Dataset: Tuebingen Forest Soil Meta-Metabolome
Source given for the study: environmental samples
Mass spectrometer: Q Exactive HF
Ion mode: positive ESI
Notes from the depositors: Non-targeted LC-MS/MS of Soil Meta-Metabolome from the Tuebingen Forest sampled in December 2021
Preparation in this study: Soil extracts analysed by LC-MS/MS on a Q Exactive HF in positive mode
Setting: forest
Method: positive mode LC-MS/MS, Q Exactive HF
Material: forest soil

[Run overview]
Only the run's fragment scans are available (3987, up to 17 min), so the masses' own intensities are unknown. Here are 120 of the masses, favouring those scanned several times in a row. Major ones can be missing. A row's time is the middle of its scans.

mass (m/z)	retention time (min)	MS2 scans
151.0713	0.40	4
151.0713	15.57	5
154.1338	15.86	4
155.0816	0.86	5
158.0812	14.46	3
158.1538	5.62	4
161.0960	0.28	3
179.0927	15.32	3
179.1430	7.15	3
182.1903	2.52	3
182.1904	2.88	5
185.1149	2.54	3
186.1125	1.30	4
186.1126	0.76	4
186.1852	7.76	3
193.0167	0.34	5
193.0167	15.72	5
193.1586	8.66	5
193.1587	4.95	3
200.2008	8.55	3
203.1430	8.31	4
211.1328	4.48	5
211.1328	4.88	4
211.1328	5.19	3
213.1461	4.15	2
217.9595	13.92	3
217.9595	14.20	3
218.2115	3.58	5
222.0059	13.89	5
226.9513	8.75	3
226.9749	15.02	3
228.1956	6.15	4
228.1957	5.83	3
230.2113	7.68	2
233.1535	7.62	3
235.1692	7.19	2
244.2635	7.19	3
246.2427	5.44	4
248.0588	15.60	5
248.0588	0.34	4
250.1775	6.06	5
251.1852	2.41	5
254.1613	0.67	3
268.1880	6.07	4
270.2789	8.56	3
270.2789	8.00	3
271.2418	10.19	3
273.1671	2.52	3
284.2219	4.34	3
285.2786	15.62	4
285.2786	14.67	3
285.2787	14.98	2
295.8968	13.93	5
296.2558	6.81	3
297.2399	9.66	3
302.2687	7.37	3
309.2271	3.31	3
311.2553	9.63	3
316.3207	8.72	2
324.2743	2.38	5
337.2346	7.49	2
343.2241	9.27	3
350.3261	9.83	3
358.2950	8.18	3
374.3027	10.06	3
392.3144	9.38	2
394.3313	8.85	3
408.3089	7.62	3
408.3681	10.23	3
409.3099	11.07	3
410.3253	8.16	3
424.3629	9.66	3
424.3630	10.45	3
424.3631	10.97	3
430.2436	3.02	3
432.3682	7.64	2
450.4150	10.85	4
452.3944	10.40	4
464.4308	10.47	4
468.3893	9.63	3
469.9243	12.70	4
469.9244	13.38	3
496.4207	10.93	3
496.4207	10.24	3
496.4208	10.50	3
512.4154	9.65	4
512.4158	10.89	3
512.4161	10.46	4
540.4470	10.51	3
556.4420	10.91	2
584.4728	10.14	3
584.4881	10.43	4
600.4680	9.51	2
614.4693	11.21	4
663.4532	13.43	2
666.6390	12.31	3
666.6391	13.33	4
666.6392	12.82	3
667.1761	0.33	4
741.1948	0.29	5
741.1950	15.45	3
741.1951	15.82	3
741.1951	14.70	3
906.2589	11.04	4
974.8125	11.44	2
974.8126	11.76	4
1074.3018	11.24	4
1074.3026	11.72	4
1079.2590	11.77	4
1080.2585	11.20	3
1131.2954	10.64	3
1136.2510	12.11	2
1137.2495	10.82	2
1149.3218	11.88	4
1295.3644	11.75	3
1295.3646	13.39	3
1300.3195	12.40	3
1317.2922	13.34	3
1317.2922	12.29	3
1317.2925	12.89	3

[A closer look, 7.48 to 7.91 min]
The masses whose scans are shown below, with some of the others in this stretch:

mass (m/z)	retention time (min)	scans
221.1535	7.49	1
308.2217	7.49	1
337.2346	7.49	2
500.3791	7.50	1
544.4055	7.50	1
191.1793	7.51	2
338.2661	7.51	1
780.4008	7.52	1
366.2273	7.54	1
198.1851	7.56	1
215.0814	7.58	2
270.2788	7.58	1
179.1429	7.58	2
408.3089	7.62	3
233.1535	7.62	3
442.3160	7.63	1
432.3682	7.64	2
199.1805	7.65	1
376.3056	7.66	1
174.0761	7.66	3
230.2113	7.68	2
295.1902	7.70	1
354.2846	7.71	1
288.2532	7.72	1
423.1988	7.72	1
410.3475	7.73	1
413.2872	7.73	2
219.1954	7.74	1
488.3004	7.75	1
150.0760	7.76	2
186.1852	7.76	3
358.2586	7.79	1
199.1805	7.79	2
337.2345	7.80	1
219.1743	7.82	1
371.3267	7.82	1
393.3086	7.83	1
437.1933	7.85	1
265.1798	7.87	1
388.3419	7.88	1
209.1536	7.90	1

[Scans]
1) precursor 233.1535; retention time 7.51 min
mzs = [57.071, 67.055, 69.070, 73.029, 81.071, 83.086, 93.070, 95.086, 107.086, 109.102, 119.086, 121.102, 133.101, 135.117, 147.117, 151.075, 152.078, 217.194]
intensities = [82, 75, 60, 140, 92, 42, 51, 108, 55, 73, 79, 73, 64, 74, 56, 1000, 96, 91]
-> Composition C15H21O2+; not identified further. Confidence 1.00.
Assigned peaks: 151.075 = C9H11O2+ (loss of C6H10); 147.117 = C11H15+ (loss of C4H6O2); 135.117 = C10H15+ (loss of C5H6O2); 133.101 = C10H13+ (loss of C5H8O2); 121.102 = C9H13+ (loss of C6H8O2); 119.086 = C9H11+ (loss of C6H10O2); 109.102 = C8H13+ (loss of C7H8O2); 107.086 = C8H11+ (loss of C7H10O2); 95.086 = C7H11+ (loss of C8H10O2); 93.070 = C7H9+ (loss of C8H12O2); 83.086 = C6H11+ (loss of C9H10O2); 81.071 = C6H9+ (loss of C9H12O2); 73.029 = C3H5O2+ (loss of C12H16); 69.070 = C5H9+ (loss of C10H12O2); 67.055 = C5H7+ (loss of C10H14O2); 57.071 = C4H9+ (loss of C11H12O2)

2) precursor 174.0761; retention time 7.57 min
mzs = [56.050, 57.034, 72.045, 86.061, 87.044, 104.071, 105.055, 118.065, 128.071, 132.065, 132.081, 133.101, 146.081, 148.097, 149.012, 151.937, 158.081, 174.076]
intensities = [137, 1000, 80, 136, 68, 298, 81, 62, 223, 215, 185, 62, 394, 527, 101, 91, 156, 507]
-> Composition C7H12NO4+; not identified further. Confidence 0.98.
Assigned peaks: 174.076 = C7H12NO4+ (precursor); 146.081 = C6H12NO3+ (loss of CO); 132.065 = C5H10NO3+ (loss of C2H2O); 128.071 = C6H10NO2+ (loss of CH2O2); 105.055 = C4H9O3+ (loss of C3H3NO); 104.071 = C4H10NO2+ (loss of C3H2O2); 87.044 = C4H7O2+ (loss of C3H5NO2); 86.061 = C4H8NO+ (loss of C3H4O3); 72.045 = C3H6NO+ (loss of C4H6O3); 57.034 = C3H5O+ (loss of C4H7NO3); 56.050 = C3H6N+ (loss of C4H6O4)

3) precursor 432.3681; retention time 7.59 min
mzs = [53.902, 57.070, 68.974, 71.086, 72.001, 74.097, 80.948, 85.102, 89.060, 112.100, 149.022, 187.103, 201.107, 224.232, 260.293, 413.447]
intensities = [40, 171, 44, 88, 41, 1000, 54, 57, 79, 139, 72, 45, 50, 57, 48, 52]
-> Best ion formula, uncertain: C24H50NO5+. This ion alone may not settle the call. Confidence 0.82.
Assigned peaks: 85.102 = C6H13+; 74.097 = C4H12N+; 71.086 = C5H11+; 57.070 = C4H9+

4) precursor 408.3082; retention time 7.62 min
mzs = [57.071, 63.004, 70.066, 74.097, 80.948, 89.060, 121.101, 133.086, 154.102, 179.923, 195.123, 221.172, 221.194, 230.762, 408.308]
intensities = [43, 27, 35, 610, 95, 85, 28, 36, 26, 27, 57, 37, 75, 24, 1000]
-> Small ions: 133.086 C6H13O3+, 89.060 C4H9O2+, 74.097 C4H12N+, 70.066 C4H8N+. No confident formula. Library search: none.

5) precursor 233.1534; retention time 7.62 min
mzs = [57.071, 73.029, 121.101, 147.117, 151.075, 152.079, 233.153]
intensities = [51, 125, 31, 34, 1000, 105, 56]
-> Composition C15H21O2+; not identified further. Confidence 1.00.
Assigned peaks: 233.153 = C15H21O2+ (precursor); 151.075 = C9H11O2+ (loss of C6H10); 73.029 = C3H5O2+ (loss of C12H16); 57.071 = C4H9+ (loss of C11H12O2)

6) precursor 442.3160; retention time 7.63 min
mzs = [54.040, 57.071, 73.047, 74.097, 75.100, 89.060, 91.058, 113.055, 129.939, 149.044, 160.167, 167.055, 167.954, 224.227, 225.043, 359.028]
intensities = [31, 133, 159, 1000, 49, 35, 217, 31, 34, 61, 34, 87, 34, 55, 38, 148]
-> Best ion formula, uncertain: C24H44NO6+. This ion alone may not settle the call. Confidence 0.76.
Assigned peaks: 167.055 = C5H11O6+; 149.044 = C5H9O5+; 74.097 = C4H12N+; 57.071 = C4H9+

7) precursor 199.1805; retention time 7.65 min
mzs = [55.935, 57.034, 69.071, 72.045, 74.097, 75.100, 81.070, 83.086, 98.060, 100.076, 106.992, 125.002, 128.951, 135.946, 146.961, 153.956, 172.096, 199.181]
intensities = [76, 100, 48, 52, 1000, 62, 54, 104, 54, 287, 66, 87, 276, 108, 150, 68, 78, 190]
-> C11H23N2O+; most likely C11H22N2O as [M+H]+. No structure assigned. Confidence 0.95. Likely class: Organic carbonic acids and derivatives.
Candidates for C11H22N2O [M+H]+, with the chance of each: 0.45 3-cyclohexyl-1,1-diethylurea, CCN(CC)C(=O)NC1CCCCC1; 0.55 something else
Assigned peaks: 199.181 = C11H23N2O+ (precursor); 100.076 = C5H10NO+ (loss of C6H13N); 98.060 = C5H8NO+ (loss of C6H15N); 83.086 = C6H11+ (loss of C5H12N2O); 81.070 = C6H9+ (loss of C5H14N2O); 74.097 = C4H12N+ (loss of C7H11NO); 72.045 = C3H6NO+ (loss of C8H17N); 69.071 = C5H9+ (loss of C6H14N2O); 57.034 = C3H5O+ (loss of C8H18N2)

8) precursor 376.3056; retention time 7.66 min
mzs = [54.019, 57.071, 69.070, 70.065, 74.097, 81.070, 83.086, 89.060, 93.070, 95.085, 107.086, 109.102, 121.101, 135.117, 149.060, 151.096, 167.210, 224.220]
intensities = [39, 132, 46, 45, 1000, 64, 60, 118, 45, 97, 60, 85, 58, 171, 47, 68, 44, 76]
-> Best ion formula, uncertain: C20H42NO5+. Confidence 0.83.
Assigned peaks: 149.060 = C9H9O2+; 135.117 = C10H15+; 121.101 = C9H13+; 109.102 = C8H13+; 107.086 = C8H11+; 95.085 = C7H11+; 93.070 = C7H9+; 83.086 = C6H11+; 81.070 = C6H9+; 69.070 = C5H9+; 57.071 = C4H9+

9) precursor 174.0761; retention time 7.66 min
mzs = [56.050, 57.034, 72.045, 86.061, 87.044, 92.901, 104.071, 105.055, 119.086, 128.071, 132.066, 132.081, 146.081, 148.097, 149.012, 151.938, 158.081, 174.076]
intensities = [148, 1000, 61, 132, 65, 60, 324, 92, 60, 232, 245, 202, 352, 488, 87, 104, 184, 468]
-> Composition C7H12NO4+; not identified further. Confidence 0.98.
Assigned peaks: 174.076 = C7H12NO4+ (precursor); 146.081 = C6H12NO3+ (loss of CO); 132.066 = C5H10NO3+ (loss of C2H2O); 128.071 = C6H10NO2+ (loss of CH2O2); 105.055 = C4H9O3+ (loss of C3H3NO); 104.071 = C4H10NO2+ (loss of C3H2O2); 87.044 = C4H7O2+ (loss of C3H5NO2); 86.061 = C4H8NO+ (loss of C3H4O3); 72.045 = C3H6NO+ (loss of C4H6O3); 57.034 = C3H5O+ (loss of C4H7NO3); 56.050 = C3H6N+ (loss of C4H6O4)

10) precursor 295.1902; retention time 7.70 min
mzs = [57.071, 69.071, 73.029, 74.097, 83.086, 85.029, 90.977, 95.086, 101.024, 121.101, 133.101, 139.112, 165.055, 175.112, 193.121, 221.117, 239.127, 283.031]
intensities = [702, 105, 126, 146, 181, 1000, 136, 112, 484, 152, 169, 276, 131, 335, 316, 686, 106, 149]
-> C17H27O4+; most likely C17H26O4 as [M+H]+. No structure assigned. Confidence 0.86.
Assigned peaks: 221.117 = C13H17O3+ (loss of C4H10O); 175.112 = C12H15O+ (loss of C5H12O3); 165.055 = C9H9O3+ (loss of C8H18O); 139.112 = C9H15O+ (loss of C8H12O3); 133.101 = C10H13+ (loss of C7H14O4); 121.101 = C9H13+ (loss of C8H14O4); 101.024 = C4H5O3+ (loss of C13H22O); 95.086 = C7H11+; 85.029 = C4H5O2+; 83.086 = C6H11+; 73.029 = C3H5O2+; 69.071 = C5H9+; 57.071 = C4H9+

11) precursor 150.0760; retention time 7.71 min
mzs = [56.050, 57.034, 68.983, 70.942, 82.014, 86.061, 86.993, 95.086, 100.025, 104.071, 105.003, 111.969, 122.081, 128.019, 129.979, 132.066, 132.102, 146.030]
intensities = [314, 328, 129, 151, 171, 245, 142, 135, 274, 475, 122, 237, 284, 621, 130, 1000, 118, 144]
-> C5H12NO4+; most likely C5H11NO4 as [M+H]+. No structure assigned. Confidence 0.93.
Assigned peaks: 132.066 = C5H10NO3+ (loss of H2O); 122.081 = C4H12NO3+ (loss of CO); 104.071 = C4H10NO2+ (loss of CH2O2); 86.061 = C4H8NO+ (loss of CH2O2 + H2O); 57.034 = C3H5O+ (loss of C2H7NO3); 56.050 = C3H6N+ (loss of C2H6O4)

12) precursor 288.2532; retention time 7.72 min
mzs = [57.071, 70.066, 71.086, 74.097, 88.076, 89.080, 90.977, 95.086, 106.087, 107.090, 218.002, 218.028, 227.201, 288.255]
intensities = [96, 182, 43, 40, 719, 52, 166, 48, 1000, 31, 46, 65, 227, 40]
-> C16H33NO3, seen as [M+H]+. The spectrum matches Lauryl diethanolamide, CCCCCCCCCCCC(=O)N(CCO)CCO (MSI level 2). Branching and double-bond position are not determined by this spectrum.
Assigned peaks: 288.255 = C16H34NO3+ (precursor); 227.201 = C14H27O2+ (loss of C2H7NO); 106.087 = C4H12NO2+ (loss of C12H22O); 95.086 = C7H11+; 88.076 = C4H10NO+; 71.086 = C5H11+; 70.066 = C4H8N+; 57.071 = C4H9+

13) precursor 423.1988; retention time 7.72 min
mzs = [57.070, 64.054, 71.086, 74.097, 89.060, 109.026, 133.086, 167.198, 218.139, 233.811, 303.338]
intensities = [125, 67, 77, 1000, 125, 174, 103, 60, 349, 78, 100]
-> Small ions: 133.086 C6H13O3+, 89.060 C4H9O2+, 74.097 C4H12N+, 71.086 C5H11+, 57.070 C4H9+. No confident formula. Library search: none.

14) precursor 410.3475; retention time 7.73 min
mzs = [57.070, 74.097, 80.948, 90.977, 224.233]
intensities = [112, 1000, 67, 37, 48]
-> Small ions: 74.097 C4H12N+, 57.070 C4H9+. No confident formula. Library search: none.

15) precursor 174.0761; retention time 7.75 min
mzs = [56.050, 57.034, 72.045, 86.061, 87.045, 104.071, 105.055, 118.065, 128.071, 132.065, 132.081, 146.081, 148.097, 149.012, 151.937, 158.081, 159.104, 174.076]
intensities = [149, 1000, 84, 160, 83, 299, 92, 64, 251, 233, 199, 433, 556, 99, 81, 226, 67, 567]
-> Composition C7H12NO4+; not identified further. Confidence 0.98.
Assigned peaks: 174.076 = C7H12NO4+ (precursor); 146.081 = C6H12NO3+ (loss of CO); 132.065 = C5H10NO3+ (loss of C2H2O); 128.071 = C6H10NO2+ (loss of CH2O2); 105.055 = C4H9O3+ (loss of C3H3NO); 104.071 = C4H10NO2+ (loss of C3H2O2); 87.045 = C4H7O2+ (loss of C3H5NO2); 86.061 = C4H8NO+ (loss of C3H4O3); 72.045 = C3H6NO+ (loss of C4H6O3); 57.034 = C3H5O+ (loss of C4H7NO3); 56.050 = C3H6N+ (loss of C4H6O4)

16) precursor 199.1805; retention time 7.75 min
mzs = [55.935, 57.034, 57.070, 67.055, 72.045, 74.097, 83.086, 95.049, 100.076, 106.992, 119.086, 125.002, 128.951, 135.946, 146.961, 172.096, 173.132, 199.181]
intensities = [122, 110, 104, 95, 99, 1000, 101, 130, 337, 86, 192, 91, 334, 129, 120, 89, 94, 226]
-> C11H23N2O+; most likely C11H22N2O as [M+H]+. No structure assigned. Confidence 0.91. Likely class: Organic carbonic acids and derivatives.
Candidates for C11H22N2O [M+H]+, with the chance of each: 0.45 3-cyclohexyl-1,1-diethylurea, CCN(CC)C(=O)NC1CCCCC1; 0.55 something else
Assigned peaks: 199.181 = C11H23N2O+ (precursor); 100.076 = C5H10NO+ (loss of C6H13N); 95.049 = C6H7O+; 83.086 = C6H11+ (loss of C5H12N2O); 74.097 = C4H12N+ (loss of C7H11NO); 72.045 = C3H6NO+ (loss of C8H17N); 67.055 = C5H7+ (loss of C6H16N2O); 57.070 = C4H9+ (loss of C7H14N2O); 57.034 = C3H5O+ (loss of C8H18N2)

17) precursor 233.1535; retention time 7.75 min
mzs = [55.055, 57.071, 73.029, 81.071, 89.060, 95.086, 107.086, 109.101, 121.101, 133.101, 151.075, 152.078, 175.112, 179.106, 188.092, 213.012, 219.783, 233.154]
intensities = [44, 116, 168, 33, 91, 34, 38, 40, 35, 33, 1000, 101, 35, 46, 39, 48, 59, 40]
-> Composition C15H21O2+; not identified further. Confidence 1.00.
Assigned peaks: 233.154 = C15H21O2+ (precursor); 179.106 = C11H15O2+ (loss of C4H6); 151.075 = C9H11O2+ (loss of C6H10); 109.101 = C8H13+ (loss of C7H8O2); 73.029 = C3H5O2+ (loss of C12H16); 57.071 = C4H9+ (loss of C11H12O2); 55.055 = C4H7+ (loss of C11H14O2)

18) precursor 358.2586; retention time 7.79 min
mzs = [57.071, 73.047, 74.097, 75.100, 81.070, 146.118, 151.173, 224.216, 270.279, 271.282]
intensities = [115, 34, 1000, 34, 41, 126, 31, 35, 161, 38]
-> Best ion formula, uncertain: C19H36NO5+. Confidence 0.90.
Assigned peaks: 146.118 = C7H16NO2+; 81.070 = C6H9+; 74.097 = C4H12N+; 57.071 = C4H9+

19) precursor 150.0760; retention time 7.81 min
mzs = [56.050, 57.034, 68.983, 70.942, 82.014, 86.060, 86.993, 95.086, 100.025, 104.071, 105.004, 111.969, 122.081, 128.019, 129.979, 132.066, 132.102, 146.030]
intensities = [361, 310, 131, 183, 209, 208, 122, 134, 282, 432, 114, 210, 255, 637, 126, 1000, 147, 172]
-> C5H12NO4+; most likely C5H11NO4 as [M+H]+. No structure assigned. Confidence 0.92.
Assigned peaks: 132.066 = C5H10NO3+ (loss of H2O); 122.081 = C4H12NO3+ (loss of CO); 104.071 = C4H10NO2+ (loss of CH2O2); 86.060 = C4H8NO+ (loss of CH2O2 + H2O); 57.034 = C3H5O+ (loss of C2H7NO3); 56.050 = C3H6N+ (loss of C2H6O4)

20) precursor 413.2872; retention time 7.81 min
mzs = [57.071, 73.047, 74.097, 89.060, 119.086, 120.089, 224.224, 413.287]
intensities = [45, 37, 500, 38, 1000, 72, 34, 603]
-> Small ions: 119.086 C9H11+, 74.097 C4H12N+. No confident formula. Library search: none.

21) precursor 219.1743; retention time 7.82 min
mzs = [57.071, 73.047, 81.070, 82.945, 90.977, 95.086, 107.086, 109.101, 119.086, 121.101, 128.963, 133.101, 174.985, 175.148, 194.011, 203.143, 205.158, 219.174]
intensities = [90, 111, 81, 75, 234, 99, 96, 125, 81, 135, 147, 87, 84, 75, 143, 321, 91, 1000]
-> Composition C15H23O+; not identified further. Confidence 1.00.
Assigned peaks: 219.174 = C15H23O+ (precursor); 205.158 = C14H21O+ (loss of CH2); 203.143 = C14H19O+ (loss of CH4); 175.148 = C13H19+ (loss of C2H4O); 133.101 = C10H13+ (loss of C5H10O); 121.101 = C9H13+ (loss of C6H10O); 119.086 = C9H11+ (loss of C6H12O); 109.101 = C8H13+ (loss of C7H10O); 107.086 = C8H11+ (loss of C7H12O); 95.086 = C7H11+ (loss of C8H12O); 81.070 = C6H9+ (loss of C9H14O); 57.071 = C4H9+ (loss of C11H14O)

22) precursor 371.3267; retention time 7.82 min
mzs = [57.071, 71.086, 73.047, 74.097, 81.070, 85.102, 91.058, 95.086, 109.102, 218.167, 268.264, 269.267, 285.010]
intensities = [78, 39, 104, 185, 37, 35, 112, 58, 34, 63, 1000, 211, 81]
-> Composition C21H43N2O3+; not identified further. Confidence 1.00.
Assigned peaks: 268.264 = C17H34NO+ (loss of C4H9NO2); 95.086 = C7H11+; 74.097 = C4H12N+; 57.071 = C4H9+

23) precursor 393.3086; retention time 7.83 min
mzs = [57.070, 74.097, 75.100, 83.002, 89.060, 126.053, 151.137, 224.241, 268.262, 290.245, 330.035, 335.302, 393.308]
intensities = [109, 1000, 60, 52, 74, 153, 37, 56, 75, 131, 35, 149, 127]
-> Tentatively Myristamidopropyl betaine, CCCCCCCCCCCCCC(=O)NCCC[N+](C)(C)CC(=O)[O-] or a related isomer (C21H42N2O3, [M+Na]+). This ion alone may not settle the call. Confidence 0.70.
Assigned peaks: 393.308 = C21H42N2NaO3+ (precursor); 290.245 = C17H33NNaO+ (loss of C4H9NO2); 126.053 = C4H9NNaO2+; 74.097 = C4H12N+; 57.070 = C4H9+

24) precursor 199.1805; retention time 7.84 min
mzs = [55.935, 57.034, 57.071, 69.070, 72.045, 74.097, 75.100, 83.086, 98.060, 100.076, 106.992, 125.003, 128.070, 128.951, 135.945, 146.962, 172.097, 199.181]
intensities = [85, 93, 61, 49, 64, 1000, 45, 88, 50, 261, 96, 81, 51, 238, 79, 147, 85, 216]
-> C11H23N2O+; most likely C11H22N2O as [M+H]+. No structure assigned. Confidence 0.95.
Candidates for C11H22N2O [M+H]+, with the chance of each: 0.45 3-cyclohexyl-1,1-diethylurea, CCN(CC)C(=O)NC1CCCCC1; 0.55 something else
Assigned peaks: 199.181 = C11H23N2O+ (precursor); 100.076 = C5H10NO+ (loss of C6H13N); 98.060 = C5H8NO+ (loss of C6H15N); 83.086 = C6H11+ (loss of C5H12N2O); 74.097 = C4H12N+ (loss of C7H11NO); 72.045 = C3H6NO+ (loss of C8H17N); 69.070 = C5H9+ (loss of C6H14N2O); 57.071 = C4H9+ (loss of C7H14N2O); 57.034 = C3H5O+ (loss of C8H18N2)

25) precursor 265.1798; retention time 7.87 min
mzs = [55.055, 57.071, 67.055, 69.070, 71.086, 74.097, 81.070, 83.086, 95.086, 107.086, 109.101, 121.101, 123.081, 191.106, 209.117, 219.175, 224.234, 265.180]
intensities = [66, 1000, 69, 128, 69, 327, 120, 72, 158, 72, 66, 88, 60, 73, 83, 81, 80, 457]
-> Composition C16H25O3+; not identified further. Confidence 0.97.
Candidates for C16H24O3 [M+H]+, with the chance of each: 0.15 2-(3,5-ditert-butyl-4-hydroxyphenyl)acetic acid, CC(C)(C)c1cc(CC(=O)O)cc(C(C)(C)C)c1O; 0.85 something else
Assigned peaks: 265.180 = C16H25O3+ (precursor); 219.175 = C15H23O+ (loss of CH2O2); 209.117 = C12H17O3+ (loss of C4H8); 191.106 = C12H15O2+ (loss of C4H10O); 123.081 = C8H11O+ (loss of C8H14O2); 121.101 = C9H13+ (loss of C7H12O3); 109.101 = C8H13+ (loss of C8H12O3); 107.086 = C8H11+ (loss of C8H14O3); 95.086 = C7H11+ (loss of C9H14O3); 83.086 = C6H11+ (loss of C10H14O3); 81.070 = C6H9+ (loss of C10H16O3); 71.086 = C5H11+ (loss of C11H14O3); 69.070 = C5H9+ (loss of C11H16O3); 67.055 = C5H7+ (loss of C11H18O3); 57.071 = C4H9+; 55.055 = C4H7+

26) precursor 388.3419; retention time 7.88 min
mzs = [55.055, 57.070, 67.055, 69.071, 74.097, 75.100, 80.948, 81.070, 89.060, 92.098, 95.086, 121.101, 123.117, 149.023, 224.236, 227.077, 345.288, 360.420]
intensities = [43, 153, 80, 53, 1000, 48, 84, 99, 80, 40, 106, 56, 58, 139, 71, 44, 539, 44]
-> Composition C22H46NO4+; not identified further. Confidence 1.00.
Assigned peaks: 123.117 = C9H15+; 121.101 = C9H13+; 95.086 = C7H11+; 81.070 = C6H9+; 69.071 = C5H9+; 67.055 = C5H7+; 57.070 = C4H9+; 55.055 = C4H7+

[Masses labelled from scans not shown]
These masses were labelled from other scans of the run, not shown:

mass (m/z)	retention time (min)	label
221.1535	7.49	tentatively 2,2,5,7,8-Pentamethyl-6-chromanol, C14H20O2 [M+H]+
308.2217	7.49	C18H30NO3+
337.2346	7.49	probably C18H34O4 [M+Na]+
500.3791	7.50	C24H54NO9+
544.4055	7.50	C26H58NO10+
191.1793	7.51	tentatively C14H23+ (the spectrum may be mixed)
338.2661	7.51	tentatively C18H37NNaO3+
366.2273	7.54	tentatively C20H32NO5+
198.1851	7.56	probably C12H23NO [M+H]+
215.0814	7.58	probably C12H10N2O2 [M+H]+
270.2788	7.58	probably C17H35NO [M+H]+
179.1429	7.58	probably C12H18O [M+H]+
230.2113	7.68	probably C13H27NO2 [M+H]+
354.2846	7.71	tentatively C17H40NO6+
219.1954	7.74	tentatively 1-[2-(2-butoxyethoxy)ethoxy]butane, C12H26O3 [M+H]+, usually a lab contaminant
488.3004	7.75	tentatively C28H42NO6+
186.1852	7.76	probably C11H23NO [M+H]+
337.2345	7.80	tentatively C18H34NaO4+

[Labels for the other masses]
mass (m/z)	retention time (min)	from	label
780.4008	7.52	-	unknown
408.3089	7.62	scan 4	unknown
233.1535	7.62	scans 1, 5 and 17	C15H21O2+
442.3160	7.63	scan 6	tentatively C24H44NO6+
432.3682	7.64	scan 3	tentatively C24H50NO5+
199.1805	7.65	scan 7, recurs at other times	probably C11H22N2O [M+H]+ (perhaps background, or a peak's tail)
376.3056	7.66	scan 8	tentatively C20H42NO5+
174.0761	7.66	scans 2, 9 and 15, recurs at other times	C7H12NO4+ (perhaps background, or a peak's tail)
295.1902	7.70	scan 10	probably C17H26O4 [M+H]+
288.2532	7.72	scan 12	putatively Lauryl diethanolamide or an isomer, C16H33NO3 [M+H]+, usually a lab contaminant
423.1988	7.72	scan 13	unknown
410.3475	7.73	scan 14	unknown
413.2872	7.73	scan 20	unknown
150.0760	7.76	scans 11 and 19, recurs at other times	probably C5H11NO4 [M+H]+ (perhaps background, or a peak's tail)
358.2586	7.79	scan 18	tentatively C19H36NO5+
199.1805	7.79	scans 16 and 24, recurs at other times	probably C11H22N2O [M+H]+ (perhaps background, or a peak's tail)
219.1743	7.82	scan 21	C15H23O+
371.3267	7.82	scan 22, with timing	probably [M+H]+ of the molecule that gives 393.3086 (tentatively Myristamidopropyl betaine or an isomer), usually a lab contaminant
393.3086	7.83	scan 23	tentatively Myristamidopropyl betaine or an isomer, C21H42N2O3 [M+Na]+, usually a lab contaminant
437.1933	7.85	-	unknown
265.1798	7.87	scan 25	C16H25O3+
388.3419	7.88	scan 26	C22H46NO4+
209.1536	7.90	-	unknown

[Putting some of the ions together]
- At 7.83 min, 2 masses probably come from one molecule, tentatively Myristamidopropyl betaine or an isomer (C21H42N2O3), usually a lab contaminant: 393.3086 [M+Na]+ and 371.3267 [M+H]+.